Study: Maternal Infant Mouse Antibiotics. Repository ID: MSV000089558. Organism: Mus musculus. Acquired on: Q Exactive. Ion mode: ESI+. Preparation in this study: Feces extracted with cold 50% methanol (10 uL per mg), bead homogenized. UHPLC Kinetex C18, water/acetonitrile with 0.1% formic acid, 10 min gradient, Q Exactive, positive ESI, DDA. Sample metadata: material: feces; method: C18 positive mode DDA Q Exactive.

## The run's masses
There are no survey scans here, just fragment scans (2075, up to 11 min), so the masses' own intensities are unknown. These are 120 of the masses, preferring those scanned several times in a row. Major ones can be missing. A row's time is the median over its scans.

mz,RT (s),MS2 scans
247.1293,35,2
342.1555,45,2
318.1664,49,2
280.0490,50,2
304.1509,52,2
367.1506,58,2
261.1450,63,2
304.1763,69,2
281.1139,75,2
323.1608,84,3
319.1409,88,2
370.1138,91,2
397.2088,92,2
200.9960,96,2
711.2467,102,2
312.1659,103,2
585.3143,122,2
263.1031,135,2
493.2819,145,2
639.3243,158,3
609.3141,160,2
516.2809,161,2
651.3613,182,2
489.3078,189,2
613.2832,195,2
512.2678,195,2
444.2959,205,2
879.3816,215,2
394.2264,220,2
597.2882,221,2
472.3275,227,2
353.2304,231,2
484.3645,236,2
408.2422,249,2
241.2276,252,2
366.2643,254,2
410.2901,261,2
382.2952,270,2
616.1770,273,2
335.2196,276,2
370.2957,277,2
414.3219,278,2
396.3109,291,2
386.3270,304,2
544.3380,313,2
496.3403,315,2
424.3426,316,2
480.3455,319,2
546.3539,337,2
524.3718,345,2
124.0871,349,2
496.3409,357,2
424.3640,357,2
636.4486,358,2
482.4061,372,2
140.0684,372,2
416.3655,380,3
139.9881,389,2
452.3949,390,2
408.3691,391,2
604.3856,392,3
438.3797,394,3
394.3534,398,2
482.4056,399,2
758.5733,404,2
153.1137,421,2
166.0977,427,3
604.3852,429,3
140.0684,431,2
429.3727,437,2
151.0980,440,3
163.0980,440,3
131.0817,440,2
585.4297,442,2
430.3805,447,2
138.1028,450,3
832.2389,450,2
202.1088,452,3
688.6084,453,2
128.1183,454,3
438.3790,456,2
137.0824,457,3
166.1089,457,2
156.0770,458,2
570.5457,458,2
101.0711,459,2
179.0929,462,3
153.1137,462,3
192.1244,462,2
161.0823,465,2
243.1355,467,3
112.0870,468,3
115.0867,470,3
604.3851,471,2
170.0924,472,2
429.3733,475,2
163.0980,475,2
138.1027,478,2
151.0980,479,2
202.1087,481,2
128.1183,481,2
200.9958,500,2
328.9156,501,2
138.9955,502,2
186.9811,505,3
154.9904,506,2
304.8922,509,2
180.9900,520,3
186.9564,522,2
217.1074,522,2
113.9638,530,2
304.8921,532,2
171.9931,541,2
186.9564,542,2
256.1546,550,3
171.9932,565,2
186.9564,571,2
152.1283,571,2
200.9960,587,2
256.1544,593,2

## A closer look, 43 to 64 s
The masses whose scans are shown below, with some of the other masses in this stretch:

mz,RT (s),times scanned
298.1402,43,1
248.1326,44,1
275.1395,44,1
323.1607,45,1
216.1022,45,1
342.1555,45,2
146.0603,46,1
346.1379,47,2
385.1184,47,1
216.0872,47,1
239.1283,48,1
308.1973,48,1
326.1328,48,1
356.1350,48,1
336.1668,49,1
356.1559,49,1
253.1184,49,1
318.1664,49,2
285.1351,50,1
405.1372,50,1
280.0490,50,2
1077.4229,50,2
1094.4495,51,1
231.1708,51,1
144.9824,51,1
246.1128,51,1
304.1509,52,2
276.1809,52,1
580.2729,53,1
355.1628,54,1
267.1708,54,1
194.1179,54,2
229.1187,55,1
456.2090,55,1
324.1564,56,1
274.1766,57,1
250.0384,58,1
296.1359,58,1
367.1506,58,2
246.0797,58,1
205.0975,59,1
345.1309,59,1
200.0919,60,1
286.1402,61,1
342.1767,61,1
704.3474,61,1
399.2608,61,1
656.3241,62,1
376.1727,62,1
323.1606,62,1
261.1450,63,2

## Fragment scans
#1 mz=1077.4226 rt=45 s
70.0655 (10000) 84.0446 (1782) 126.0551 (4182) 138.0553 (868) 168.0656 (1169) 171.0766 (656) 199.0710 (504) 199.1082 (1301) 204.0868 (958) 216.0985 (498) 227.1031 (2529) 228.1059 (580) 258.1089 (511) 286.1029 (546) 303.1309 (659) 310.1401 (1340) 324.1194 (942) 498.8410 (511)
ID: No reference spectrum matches. No confident formula. Fragments with one fitting formula: 171.0766 C7H11N2O3+, 168.0656 C8H10NO3+, 138.0553 C7H8NO2+, 126.0551 C6H8NO2+, 84.0446 C4H6NO+, 70.0655 C4H8N+. Often a marker: 84.0446 (glutamate or glutamine fragment), 70.0655 (proline immonium); isomers are possible.

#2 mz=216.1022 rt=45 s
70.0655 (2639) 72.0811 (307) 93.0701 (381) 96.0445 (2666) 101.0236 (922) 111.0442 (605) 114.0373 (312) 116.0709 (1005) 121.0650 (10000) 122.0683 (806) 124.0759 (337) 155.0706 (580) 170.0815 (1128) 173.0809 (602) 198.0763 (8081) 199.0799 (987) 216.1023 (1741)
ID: Ion C13H14NO2+, likely [M+H]+ of C13H13NO2; structure open. Estimated probability 0.73.
Possible structures for C13H14NO2 [M]+ (probability): Oc1ccc(CC[n+]2cccc(O)c2)cc1 (in silico) 0.19 | none of these 0.81
Annotated peaks: 70.0655 C4H8N+ (loss of C9H6O2) | 96.0445 C5H6NO+ (loss of C8H8O) | 111.0442 C6H7O2+ (loss of C7H7N) | 116.0709 C5H10NO2+ (loss of C8H4) | 121.0650 C8H9O+ (loss of C5H5NO) | 216.1023 C13H14NO2+ precursor

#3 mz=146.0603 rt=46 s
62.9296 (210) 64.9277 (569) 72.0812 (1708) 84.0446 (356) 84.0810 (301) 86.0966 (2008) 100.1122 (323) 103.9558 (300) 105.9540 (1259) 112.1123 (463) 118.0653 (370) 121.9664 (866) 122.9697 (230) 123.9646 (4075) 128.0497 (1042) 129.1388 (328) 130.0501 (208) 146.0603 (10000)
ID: The ion is C9H8NO+.

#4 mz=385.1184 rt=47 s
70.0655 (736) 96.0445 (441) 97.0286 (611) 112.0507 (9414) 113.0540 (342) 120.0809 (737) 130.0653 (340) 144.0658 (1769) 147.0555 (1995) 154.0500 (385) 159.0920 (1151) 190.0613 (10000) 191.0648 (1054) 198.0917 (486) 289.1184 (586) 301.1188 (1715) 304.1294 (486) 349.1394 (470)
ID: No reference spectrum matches. Formula candidates: C15H21N4O6S+ 0.21. Fragments with one fitting formula: 159.0920 C10H11N2+, 144.0658 C6H10NO3+, 120.0809 C8H10N+, 112.0507 C4H6N3O+, 97.0286 C5H5O2+, 70.0655 C4H8N+.

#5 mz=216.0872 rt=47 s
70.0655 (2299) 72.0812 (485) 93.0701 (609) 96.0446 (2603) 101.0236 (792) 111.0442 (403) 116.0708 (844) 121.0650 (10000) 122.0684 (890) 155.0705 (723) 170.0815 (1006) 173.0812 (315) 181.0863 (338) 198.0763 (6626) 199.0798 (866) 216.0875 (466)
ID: [M+H]+ of C9H13NO5, probably Succinyl-L-proline, O=C(O)CCC(=O)N1CCCC1C(=O)O. Estimated probability 0.86.
Possible structures for C9H13NO5 [M+H]+ (probability): Succinyl-L-proline, O=C(O)CCC(=O)N1CCCC1C(=O)O 0.86 | none of these 0.14
Annotated peaks: 70.0655 C4H8N+ pyrrolinium (proline/pyrrolidine immonium) | 72.0812 C4H10N+ (loss of C5H4O5) | 93.0701 C7H9+ (loss of C2H5NO5) | 96.0446 C5H6NO+ (loss of C4H8O4) | 101.0236 C4H5O3+ from *C(=O)CCC(=O)O | 111.0442 C6H7O2+ (loss of C3H7NO3) | 116.0708 C5H10NO2+ from *N1CCCC1C(=O)O | 121.0650 C8H9O+ (loss of CH5NO4) | 155.0705 C8H11O3+ (loss of CH3NO2) | 170.0815 C8H12NO3+ (loss of CH2O2) | 198.0763 C9H12NO4+ (loss of H2O) | 216.0875 C9H14NO5+ precursor

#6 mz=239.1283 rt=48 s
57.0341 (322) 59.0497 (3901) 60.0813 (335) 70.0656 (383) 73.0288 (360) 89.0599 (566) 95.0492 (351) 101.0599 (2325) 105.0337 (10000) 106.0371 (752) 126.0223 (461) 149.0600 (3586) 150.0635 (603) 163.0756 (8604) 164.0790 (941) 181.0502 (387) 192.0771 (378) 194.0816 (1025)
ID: Ion formula probably C13H19O4+. Estimated probability 0.71.
Annotated peaks: 59.0497 C3H7O+ (loss of C10H12O3) | 89.0599 C4H9O2+ (loss of C9H10O2) | 101.0599 C5H9O2+ (loss of C8H10O2) | 105.0337 C7H5O+ (loss of C6H14O3) | 149.0600 C9H9O2+ (loss of C4H10O2) | 163.0756 C10H11O2+ (loss of C3H8O2)

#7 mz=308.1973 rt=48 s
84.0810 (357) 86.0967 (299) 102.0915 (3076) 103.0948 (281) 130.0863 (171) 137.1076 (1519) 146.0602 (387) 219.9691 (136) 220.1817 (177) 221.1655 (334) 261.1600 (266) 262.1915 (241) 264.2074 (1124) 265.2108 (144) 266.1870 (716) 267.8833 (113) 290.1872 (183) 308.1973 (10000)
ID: The ion is C16H26N3O3+. A better scan would help confirm this. Estimated probability 0.96.
Annotated peaks: 84.0810 C5H10N+ | 86.0967 C5H12N+ | 102.0915 C5H12NO+ | 130.0863 C6H12NO2+ (loss of C10H14N2O) | 137.1076 C8H13N2+ (loss of C8H13NO3) | 146.0602 C9H8NO+ (loss of C7H18N2O2) | 220.1817 C13H22N3+ (loss of C3H4O3) | 221.1655 C13H21N2O+ (loss of C3H5NO2) | 261.1600 C15H21N2O2+ (loss of CH5NO) | 262.1915 C15H24N3O+ (loss of CH2O2) | 264.2074 C15H26N3O+ (loss of CO2) | 266.1870 C14H24N3O2+ (loss of C2H2O) | 290.1872 C16H24N3O2+ (loss of H2O) | 308.1973 C16H26N3O3+ precursor

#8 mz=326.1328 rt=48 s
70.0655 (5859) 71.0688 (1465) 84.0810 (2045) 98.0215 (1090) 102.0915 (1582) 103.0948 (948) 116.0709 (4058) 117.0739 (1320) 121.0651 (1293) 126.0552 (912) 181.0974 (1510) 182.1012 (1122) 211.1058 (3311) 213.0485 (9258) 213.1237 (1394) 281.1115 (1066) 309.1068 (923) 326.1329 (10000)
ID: Ion C12H21N3NaO6+, likely [M+Na]+ of C12H21N3O6; structure open. This ion alone may not settle the call. Estimated probability 0.91.
Annotated peaks: 70.0655 C4H8N+ | 84.0810 C5H10N+ | 98.0215 C2H5NNaO2+ | 102.0915 C5H12NO+ | 116.0709 C5H10NO2+ | 121.0651 C8H9O+ | 126.0552 C6H8NO2+ | 181.0974 C9H13N2O2+ (loss of C3H8NNaO4) | 211.1058 C8H16N2NaO3+ (loss of C4H5NO3) | 213.0485 C6H10N2NaO5+ (loss of C6H11NO) | 213.1237 C10H17N2O3+ (loss of C2H4NNaO3) | 281.1115 C11H18N2NaO5+ (loss of CH3NO) | 309.1068 C12H18N2NaO6+ (loss of NH3) | 326.1329 C12H21N3NaO6+ precursor

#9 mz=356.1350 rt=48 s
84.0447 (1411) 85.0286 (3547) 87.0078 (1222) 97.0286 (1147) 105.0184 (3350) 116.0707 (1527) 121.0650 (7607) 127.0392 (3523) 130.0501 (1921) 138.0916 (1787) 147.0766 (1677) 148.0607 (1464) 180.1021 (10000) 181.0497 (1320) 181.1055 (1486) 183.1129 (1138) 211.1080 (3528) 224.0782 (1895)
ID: Ion C16H22NO8+, likely [M+H]+ of C16H21NO8; structure open. Estimated probability 0.83.
Possible structures for C16H21NO8 [M+H]+ (probability): CC(=O)NCCc1ccc(OC2OC(C(=O)O)C(O)C(O)C2O)cc1 (in silico) 0.20 | none of these 0.80
Annotated peaks: 84.0447 C4H6NO+ | 85.0286 C4H5O2+ | 87.0078 C3H3O3+ | 97.0286 C5H5O2+ | 105.0184 C3H5O4+ | 116.0707 C5H10NO2+ | 121.0650 C8H9O+ | 127.0392 C6H7O3+ | 130.0501 C5H8NO3+ | 138.0916 C8H12NO+ | 148.0607 C5H10NO4+ | 180.1021 C10H14NO2+ (loss of C6H8O6) | 181.0497 C9H9O4+ (loss of C7H13NO4)

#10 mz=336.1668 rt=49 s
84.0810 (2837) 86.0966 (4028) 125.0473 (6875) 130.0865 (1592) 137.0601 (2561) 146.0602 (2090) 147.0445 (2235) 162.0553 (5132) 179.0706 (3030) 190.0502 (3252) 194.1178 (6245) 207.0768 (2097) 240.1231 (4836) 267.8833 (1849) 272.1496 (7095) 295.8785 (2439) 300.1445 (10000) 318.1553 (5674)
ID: Ion C15H22N5O4+, likely [M+H]+ of C15H21N5O4; structure open. Estimated probability 0.76.
Annotated peaks: 84.0810 C5H10N+ | 86.0966 C5H12N+ | 125.0473 C6H7NO2+• | 130.0865 C6H12NO2+ | 137.0601 C8H9O2+ (loss of C7H13N5O2) | 146.0602 C9H8NO+ (loss of C6H14N4O3) | 147.0445 C9H7O2+ (loss of C6H15N5O2) | 162.0553 C9H8NO2+ (loss of C6H14N4O2) | 179.0706 C10H11O3+ (loss of C5H11N5O) | 190.0502 C10H8NO3+ (loss of C5H14N4O) | 194.1178 C11H16NO2+ (loss of C4H6N4O2) | 207.0768 C10H11N2O3+ (loss of C5H11N3O) | 240.1231 C12H18NO4+ (loss of C3H4N4)

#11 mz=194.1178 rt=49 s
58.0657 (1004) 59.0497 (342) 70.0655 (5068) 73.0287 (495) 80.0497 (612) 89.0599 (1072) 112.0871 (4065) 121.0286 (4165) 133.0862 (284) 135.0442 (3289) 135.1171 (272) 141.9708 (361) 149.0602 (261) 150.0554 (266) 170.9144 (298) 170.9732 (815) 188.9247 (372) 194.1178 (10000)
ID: Ion C11H16NO2+, likely [M+H]+ of C11H15NO2; structure open. A better scan would help confirm this. Estimated probability 0.79.
Annotated peaks: 58.0657 C3H8N+ (loss of C8H8O2) | 59.0497 C3H7O+ (loss of C8H9NO) | 70.0655 C4H8N+ (loss of C7H8O2) | 73.0287 C3H5O2+ (loss of C8H11N) | 80.0497 C5H6N+ (loss of C6H10O2) | 121.0286 C7H5O2+ (loss of C4H11N) | 135.0442 C8H7O2+ (loss of C3H9N) | 135.1171 C10H15+ (loss of CHNO2) | 149.0602 C9H9O2+ (loss of C2H7N) | 150.0554 C8H8NO2+ (loss of C3H8) | 194.1178 C11H16NO2+ precursor

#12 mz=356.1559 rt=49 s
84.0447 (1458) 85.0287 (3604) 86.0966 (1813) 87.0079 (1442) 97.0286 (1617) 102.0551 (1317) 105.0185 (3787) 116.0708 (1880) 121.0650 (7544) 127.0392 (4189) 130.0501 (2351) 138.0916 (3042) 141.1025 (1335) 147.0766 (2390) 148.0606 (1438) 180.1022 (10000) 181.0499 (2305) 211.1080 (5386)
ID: The ion is C13H26NO10+. A better scan would help confirm this. Estimated probability 0.90.
Annotated peaks: 85.0287 C4H5O2+ | 87.0079 C3H3O3+ | 97.0286 C5H5O2+ | 105.0185 C3H5O4+ | 121.0650 C8H9O+ | 127.0392 C6H7O3+ | 180.1022 C10H14NO2+ | 181.0499 C9H9O4+

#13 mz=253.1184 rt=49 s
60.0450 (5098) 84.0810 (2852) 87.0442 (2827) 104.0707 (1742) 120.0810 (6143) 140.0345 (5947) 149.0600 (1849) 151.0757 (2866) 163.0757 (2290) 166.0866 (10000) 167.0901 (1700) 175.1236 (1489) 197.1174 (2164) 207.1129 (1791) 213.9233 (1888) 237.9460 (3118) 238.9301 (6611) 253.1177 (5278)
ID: Likely Ser-phe, NC(CO)C(=O)NC(Cc1ccccc1)C(=O)O or a close isomer (C12H16N2O4, [M+H]+). Estimated probability 0.76. Likely class: Carboxylic acids and derivatives.
Possible structures for C12H16N2O4 [M+H]+ (probability): Ser-phe, NC(CO)C(=O)NC(Cc1ccccc1)C(=O)O 0.46 | none of these 0.54
Annotated peaks: 60.0450 C2H6NO+ (loss of C10H11NO3) | 84.0810 C5H10N+ (loss of C7H7NO4) | 87.0442 C4H7O2+ (loss of C8H10N2O2) | 104.0707 C4H10NO2+ (loss of C8H7NO2) | 120.0810 C8H10N+ (loss of C4H7NO4) | 140.0345 C6H6NO3+ (loss of C6H11NO) | 149.0600 C9H9O2+ (loss of C3H8N2O2) | 151.0757 C9H11O2+ (loss of C3H6N2O2) | 163.0757 C10H11O2+ (loss of C2H6N2O2) | 166.0866 C9H12NO2+ (loss of C3H5NO2) | 175.1236 C11H15N2+ (loss of CH2O4) | 197.1174 C11H17O3+ (loss of CN2O) | 207.1129 C11H15N2O2+ (loss of CH2O2) | 253.1177 C12H17N2O4+ precursor

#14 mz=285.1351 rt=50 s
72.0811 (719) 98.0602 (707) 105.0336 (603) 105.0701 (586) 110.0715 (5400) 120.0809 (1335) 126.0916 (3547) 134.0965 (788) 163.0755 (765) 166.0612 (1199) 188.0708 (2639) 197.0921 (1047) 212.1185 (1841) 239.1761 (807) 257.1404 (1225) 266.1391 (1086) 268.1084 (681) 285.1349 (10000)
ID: Ion C15H17N4O2+, likely [M+H]+ of C15H16N4O2; structure open. Estimated probability 0.77.
Possible structures (probability): CYCLO(-HIS-PHE), O=C1NC(Cc2cnc[nH]2)C(=O)NC1Cc1ccccc1 as [M+H]+ 0.45 | Phe-his, NC(Cc1ccccc1)C(=O)NC(Cc1cnc[nH]1)C(=O)O as [M+H-H2O]+ 0.07 | none of these 0.48
Annotated peaks: 72.0811 C4H10N+ | 98.0602 C5H8NO+ (loss of C10H9N3O) | 105.0336 C7H5O+ (loss of C8H12N4O) | 105.0701 C8H9+ (loss of C7H8N4O2) | 110.0715 C5H8N3+ (loss of C10H9NO2) | 120.0809 C8H10N+ (loss of C7H7N3O2) | 126.0916 C7H12NO+ (loss of C8H5N3O) | 134.0965 C9H12N+ (loss of C6H5N3O2) | 163.0755 C10H11O2+ (loss of C5H6N4) | 166.0612 C7H8N3O2+ (loss of C8H9N) | 188.0708 C11H10NO2+ (loss of C4H7N3) | 212.1185 C13H14N3+ (loss of C2H3NO2) | 257.1404 C14H17N4O+ (loss of CO) | 268.1084 C15H14N3O2+ (loss of NH3) | 285.1349 C15H17N4O2+ precursor

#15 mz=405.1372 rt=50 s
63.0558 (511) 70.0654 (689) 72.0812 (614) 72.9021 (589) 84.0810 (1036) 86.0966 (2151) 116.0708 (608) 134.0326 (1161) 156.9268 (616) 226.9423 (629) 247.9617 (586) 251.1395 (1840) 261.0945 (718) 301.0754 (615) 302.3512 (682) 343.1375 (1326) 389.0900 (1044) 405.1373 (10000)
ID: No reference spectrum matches. No confident formula. Fragments with one fitting formula: 116.0708 C5H10NO2+, 86.0966 C5H12N+, 84.0810 C5H10N+, 72.0812 C4H10N+, 70.0654 C4H8N+. Often a marker: 86.0966 (leucine or isoleucine immonium), 84.0810 (lysine or pipecolate immonium), 70.0654 (proline immonium); isomers are possible.

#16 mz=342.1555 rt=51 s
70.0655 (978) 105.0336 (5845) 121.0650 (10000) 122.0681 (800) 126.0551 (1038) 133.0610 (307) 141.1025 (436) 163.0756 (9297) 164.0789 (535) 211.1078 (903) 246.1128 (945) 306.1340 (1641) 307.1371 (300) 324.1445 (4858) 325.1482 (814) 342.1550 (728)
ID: Ion C16H24NO7+, likely [M+H]+ of C16H23NO7; structure open. Estimated probability 0.99.
Annotated peaks: 70.0655 C4H8N+ | 105.0336 C7H5O+ | 121.0650 C8H9O+ | 126.0551 C6H8NO2+ | 163.0756 C10H11O2+ (loss of C6H13NO5) | 246.1128 C14H16NO3+ | 306.1340 C16H20NO5+ (loss of 2 H2O) | 324.1445 C16H22NO6+ (loss of H2O) | 342.1550 C16H24NO7+ precursor

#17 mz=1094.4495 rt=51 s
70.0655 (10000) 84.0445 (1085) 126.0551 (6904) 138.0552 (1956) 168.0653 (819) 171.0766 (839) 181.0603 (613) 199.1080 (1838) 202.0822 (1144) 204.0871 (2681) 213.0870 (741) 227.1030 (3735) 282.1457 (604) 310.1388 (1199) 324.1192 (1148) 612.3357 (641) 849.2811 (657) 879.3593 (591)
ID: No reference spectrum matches. No confident formula. Fragments with one fitting formula: 171.0766 C7H11N2O3+, 168.0653 C8H10NO3+, 138.0552 C7H8NO2+, 126.0551 C6H8NO2+, 84.0445 C4H6NO+, 70.0655 C4H8N+. Often a marker: 70.0655 (proline immonium); isomers are possible.

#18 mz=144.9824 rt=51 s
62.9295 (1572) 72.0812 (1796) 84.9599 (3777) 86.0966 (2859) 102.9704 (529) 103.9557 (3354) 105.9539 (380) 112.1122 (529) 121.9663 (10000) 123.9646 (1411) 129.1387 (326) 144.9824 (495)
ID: Reads as inorganic or metal-containing ion. Estimated probability 0.80.

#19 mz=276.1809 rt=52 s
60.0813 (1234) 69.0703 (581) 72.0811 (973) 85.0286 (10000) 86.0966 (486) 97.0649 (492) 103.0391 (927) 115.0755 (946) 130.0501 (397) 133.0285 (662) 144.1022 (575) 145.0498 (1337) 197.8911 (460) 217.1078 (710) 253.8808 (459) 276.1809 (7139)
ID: Level 3: CAR 6:0;O | C13H25NO5 | [M+H]+. The places of the oxygens and of any double bond are not determined.
Annotated peaks: 60.0813 C3H10N+ | 69.0703 C5H9+ | 72.0811 C4H10N+ | 85.0286 C4H5O2+ (loss of C9H21NO3) | 86.0966 C5H12N+ (loss of C8H14O5) | 97.0649 C6H9O+ (loss of C7H17NO4) | 103.0391 C4H7O3+ (loss of C9H19NO2) | 115.0755 C6H11O2+ (loss of C7H15NO3) | 133.0285 C8H5O2+ | 144.1022 C7H14NO2+ (loss of C6H12O3) | 145.0498 C6H9O4+ (loss of C7H17NO) | 217.1078 C10H17O5+ (loss of C3H9N) | 276.1809 C13H26NO5+ precursor

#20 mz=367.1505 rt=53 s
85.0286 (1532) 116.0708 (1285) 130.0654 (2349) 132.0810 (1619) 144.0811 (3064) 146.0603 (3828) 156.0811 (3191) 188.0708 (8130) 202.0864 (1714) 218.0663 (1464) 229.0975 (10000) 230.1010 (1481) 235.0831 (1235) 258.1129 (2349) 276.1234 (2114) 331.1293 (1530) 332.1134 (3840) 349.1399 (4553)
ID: Likely 1-beta-D-Glucopyranosyl-L-tryptophan, NC(Cc1cn(C2OC(CO)C(O)C(O)C2O)c2ccccc12)C(=O)O or a close isomer (C17H22N2O7, [M+H]+). Estimated probability 0.85.
Annotated peaks: 85.0286 C4H5O2+ | 116.0708 C5H10NO2+ | 130.0654 C9H8N+ | 132.0810 C9H10N+ | 144.0811 C10H10N+ | 146.0603 C9H8NO+ | 156.0811 C11H10N+ | 188.0708 C11H10NO2+ (loss of C6H13NO5) | 202.0864 C12H12NO2+ (loss of C5H11NO5) | 218.0663 C8H12NO6+ (loss of C9H11NO) | 229.0975 C13H13N2O2+ (loss of C4H10O5) | 258.1129 C15H16NO3+ (loss of C2H7NO4) | 276.1234 C15H18NO4+ (loss of C2H5NO3) | 331.1293 C17H19N2O5+ (loss of 2 H2O) | 332.1134 C17H18NO6+ (loss of H2O + NH3) | 349.1399 C17H21N2O6+ (loss of H2O)

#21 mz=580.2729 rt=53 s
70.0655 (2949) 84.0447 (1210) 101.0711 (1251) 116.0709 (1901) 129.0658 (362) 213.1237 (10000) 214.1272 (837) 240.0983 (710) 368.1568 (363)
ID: Ion C25H38N7O9+, likely [M+H]+ of C25H37N7O9; structure open. Estimated probability 0.97. Likely class: Polypeptides.
Possible structures for C25H37N7O9 [M+H]+ (probability): NC(=O)CCC(NC(=O)C1CCC(=O)N1)C(=O)NC(CCC(N)=O)C(=O)N1CCCC1C(=O)N1CCCC1C(=O)O (in silico) 0.23 | none of these 0.77
Annotated peaks: 70.0655 C4H8N+ | 84.0447 C4H6NO+ | 101.0711 C4H9N2O+ | 116.0709 C5H10NO2+ | 213.1237 C10H17N2O3+ | 240.0983 C10H14N3O4+

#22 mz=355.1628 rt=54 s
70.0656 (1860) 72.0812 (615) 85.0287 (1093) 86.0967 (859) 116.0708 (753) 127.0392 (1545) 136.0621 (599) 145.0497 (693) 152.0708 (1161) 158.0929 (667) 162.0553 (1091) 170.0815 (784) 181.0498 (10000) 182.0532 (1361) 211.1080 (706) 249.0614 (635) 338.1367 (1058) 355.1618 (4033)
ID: Ion C15H23N4O6+, likely [M+H]+ of C15H22N4O6; structure open. Estimated probability 0.72.
Annotated peaks: 70.0656 C4H8N+ | 72.0812 C4H10N+ | 85.0287 C4H5O2+ | 86.0967 C5H12N+ | 116.0708 C5H10NO2+ | 127.0392 C6H7O3+ | 145.0497 C6H9O4+ | 152.0708 C8H10NO2+ | 158.0929 C6H12N3O2+ (loss of C9H11NO4) | 162.0553 C9H8NO2+ (loss of C6H15N3O4) | 170.0815 C8H12NO3+ (loss of C7H11N3O3) | 181.0498 C9H9O4+ (loss of C6H14N4O2) | 211.1080 C10H15N2O3+ (loss of C5H8N2O3) | 355.1618 C15H23N4O6+ precursor

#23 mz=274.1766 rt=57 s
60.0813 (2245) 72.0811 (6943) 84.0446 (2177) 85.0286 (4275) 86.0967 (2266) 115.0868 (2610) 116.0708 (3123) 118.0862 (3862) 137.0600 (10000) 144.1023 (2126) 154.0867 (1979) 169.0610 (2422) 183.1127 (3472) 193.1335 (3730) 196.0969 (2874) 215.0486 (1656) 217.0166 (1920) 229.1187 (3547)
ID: Ion C12H24N3O4+, likely [M+H]+ of C12H23N3O4; structure open. A better scan would help confirm this. Estimated probability 0.90.
Annotated peaks: 60.0813 C3H10N+ | 72.0811 C4H10N+ | 84.0446 C4H6NO+ (loss of C8H18N2O3) | 85.0286 C4H5O2+ (loss of C8H19N3O2) | 86.0967 C5H12N+ (loss of C7H12N2O4) | 115.0868 C5H11N2O+ (loss of C7H13NO3) | 116.0708 C5H10NO2+ (loss of C7H14N2O2) | 118.0862 C5H12NO2+ (loss of C7H12N2O2) | 137.0600 C8H9O2+ | 144.1023 C7H14NO2+ (loss of C5H10N2O2) | 154.0867 C8H12NO2+ (loss of C4H12N2O2) | 183.1127 C9H15N2O2+ (loss of C3H9NO2) | 193.1335 C11H17N2O+ | 196.0969 C10H14NO3+ | 229.1187 C10H17N2O4+ (loss of C2H7N)

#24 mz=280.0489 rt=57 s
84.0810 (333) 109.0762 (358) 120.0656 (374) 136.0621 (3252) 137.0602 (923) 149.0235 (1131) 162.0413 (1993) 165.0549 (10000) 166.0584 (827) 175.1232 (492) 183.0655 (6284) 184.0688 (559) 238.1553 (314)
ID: Ion formula probably C9H14NO7S+. Some main peaks are unassigned, so the spectrum may be mixed.

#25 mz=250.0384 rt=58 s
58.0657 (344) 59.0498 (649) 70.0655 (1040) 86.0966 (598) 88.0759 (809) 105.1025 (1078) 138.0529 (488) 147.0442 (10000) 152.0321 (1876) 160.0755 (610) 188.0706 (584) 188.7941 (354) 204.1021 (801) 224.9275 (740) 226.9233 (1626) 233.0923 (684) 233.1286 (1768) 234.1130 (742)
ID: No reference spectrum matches. No confident formula. Fragments with one fitting formula: 88.0759 C4H10NO+, 70.0655 C4H8N+.

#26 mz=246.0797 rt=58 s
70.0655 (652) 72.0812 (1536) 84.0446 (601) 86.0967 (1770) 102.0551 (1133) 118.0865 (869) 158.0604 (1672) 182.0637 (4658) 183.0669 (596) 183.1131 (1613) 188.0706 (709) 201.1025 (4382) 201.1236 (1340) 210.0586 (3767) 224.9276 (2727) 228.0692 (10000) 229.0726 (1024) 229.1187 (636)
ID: Ion C10H16NO4S+, likely [M+H]+ of C10H15NO4S; structure open. Estimated probability 0.71.
Annotated peaks: 70.0655 C4H8N+ (loss of C6H8O4S) | 72.0812 C4H10N+ (loss of C6H6O4S) | 84.0446 C4H6NO+ (loss of C6H10O3S) | 86.0967 C5H12N+ (loss of C5H4O4S) | 102.0551 C4H8NO2+ (loss of C6H8O2S) | 118.0865 C5H12NO2+ (loss of C5H4O2S) | 158.0604 C10H8NO+ | 182.0637 C9H12NOS+ (loss of CH2O2 + H2O) | 210.0586 C10H12NO2S+ (loss of 2 H2O) | 228.0692 C10H14NO3S+ (loss of H2O)

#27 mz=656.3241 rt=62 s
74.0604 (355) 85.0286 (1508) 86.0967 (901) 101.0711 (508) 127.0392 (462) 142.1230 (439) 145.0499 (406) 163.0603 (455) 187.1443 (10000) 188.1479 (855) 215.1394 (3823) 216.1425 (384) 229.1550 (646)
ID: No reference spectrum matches. Formula candidates: C27H50N3O15+ 0.09. Fragments with one fitting formula: 101.0711 C4H9N2O+, 86.0967 C5H12N+, 85.0286 C4H5O2+.

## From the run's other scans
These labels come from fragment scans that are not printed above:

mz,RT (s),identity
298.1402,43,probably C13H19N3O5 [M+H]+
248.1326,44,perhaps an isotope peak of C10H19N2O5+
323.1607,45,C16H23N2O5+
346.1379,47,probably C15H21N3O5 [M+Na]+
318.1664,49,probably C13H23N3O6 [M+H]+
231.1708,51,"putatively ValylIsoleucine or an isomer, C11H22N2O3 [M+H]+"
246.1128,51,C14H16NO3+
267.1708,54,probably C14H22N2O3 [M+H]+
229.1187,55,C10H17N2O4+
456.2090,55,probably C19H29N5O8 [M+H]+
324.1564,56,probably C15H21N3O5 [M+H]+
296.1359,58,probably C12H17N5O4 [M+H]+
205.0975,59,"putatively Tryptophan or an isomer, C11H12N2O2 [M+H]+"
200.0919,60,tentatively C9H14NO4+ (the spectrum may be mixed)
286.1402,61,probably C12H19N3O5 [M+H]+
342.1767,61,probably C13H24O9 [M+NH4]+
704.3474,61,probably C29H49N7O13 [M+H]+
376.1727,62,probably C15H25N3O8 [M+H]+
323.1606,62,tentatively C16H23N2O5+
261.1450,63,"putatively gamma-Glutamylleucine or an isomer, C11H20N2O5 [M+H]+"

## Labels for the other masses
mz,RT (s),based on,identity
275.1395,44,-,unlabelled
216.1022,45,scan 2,probably C13H13NO2 [M+H]+
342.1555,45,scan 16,probably C16H23NO7 [M+H]+
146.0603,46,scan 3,probably C9H8NO+
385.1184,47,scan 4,unlabelled
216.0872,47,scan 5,"likely Succinyl-L-proline, C9H13NO5 [M+H]+"
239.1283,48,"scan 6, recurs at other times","tentatively C13H19O4+ (perhaps background, or a peak's tail)"
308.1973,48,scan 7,probably C16H26N3O3+
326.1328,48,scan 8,probably C12H21N3O6 [M+Na]+
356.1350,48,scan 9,probably C16H21NO8 [M+H]+
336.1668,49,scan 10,probably C15H21N5O4 [M+H]+
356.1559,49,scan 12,probably C13H26NO10+
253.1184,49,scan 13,"likely Ser-phe or an isomer, C12H16N2O4 [M+H]+"
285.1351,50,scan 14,probably C15H16N4O2 [M+H]+
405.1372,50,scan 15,unlabelled
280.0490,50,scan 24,tentatively C9H14NO7S+ (the spectrum may be mixed)
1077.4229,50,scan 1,unlabelled
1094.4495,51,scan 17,unlabelled
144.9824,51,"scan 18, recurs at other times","probably an inorganic or metal-containing ion (perhaps background, or a peak's tail)"
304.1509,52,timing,probably [M+H]+ of the molecule that gives 326.1328 (C12H21N3O6)
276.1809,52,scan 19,"CAR 6:0;O, C13H25NO5 [M+H]+"
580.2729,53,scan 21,probably C25H37N7O9 [M+H]+
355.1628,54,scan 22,probably C15H22N4O6 [M+H]+
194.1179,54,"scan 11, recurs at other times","probably C11H15NO2 [M+H]+ (perhaps background, or a peak's tail)"
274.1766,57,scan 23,probably C12H23N3O4 [M+H]+
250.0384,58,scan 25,unlabelled
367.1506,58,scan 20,"likely 1-beta-D-Glucopyranosyl-L-tryptophan or an isomer, C17H22N2O7 [M+H]+"
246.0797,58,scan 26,probably C10H15NO4S [M+H]+
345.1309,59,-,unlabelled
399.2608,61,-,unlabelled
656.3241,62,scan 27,unlabelled

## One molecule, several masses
- At 48 s, 2 masses probably come from one molecule, C12H21N3O6: 326.1328 [M+Na]+ and 304.1509 [M+H]+.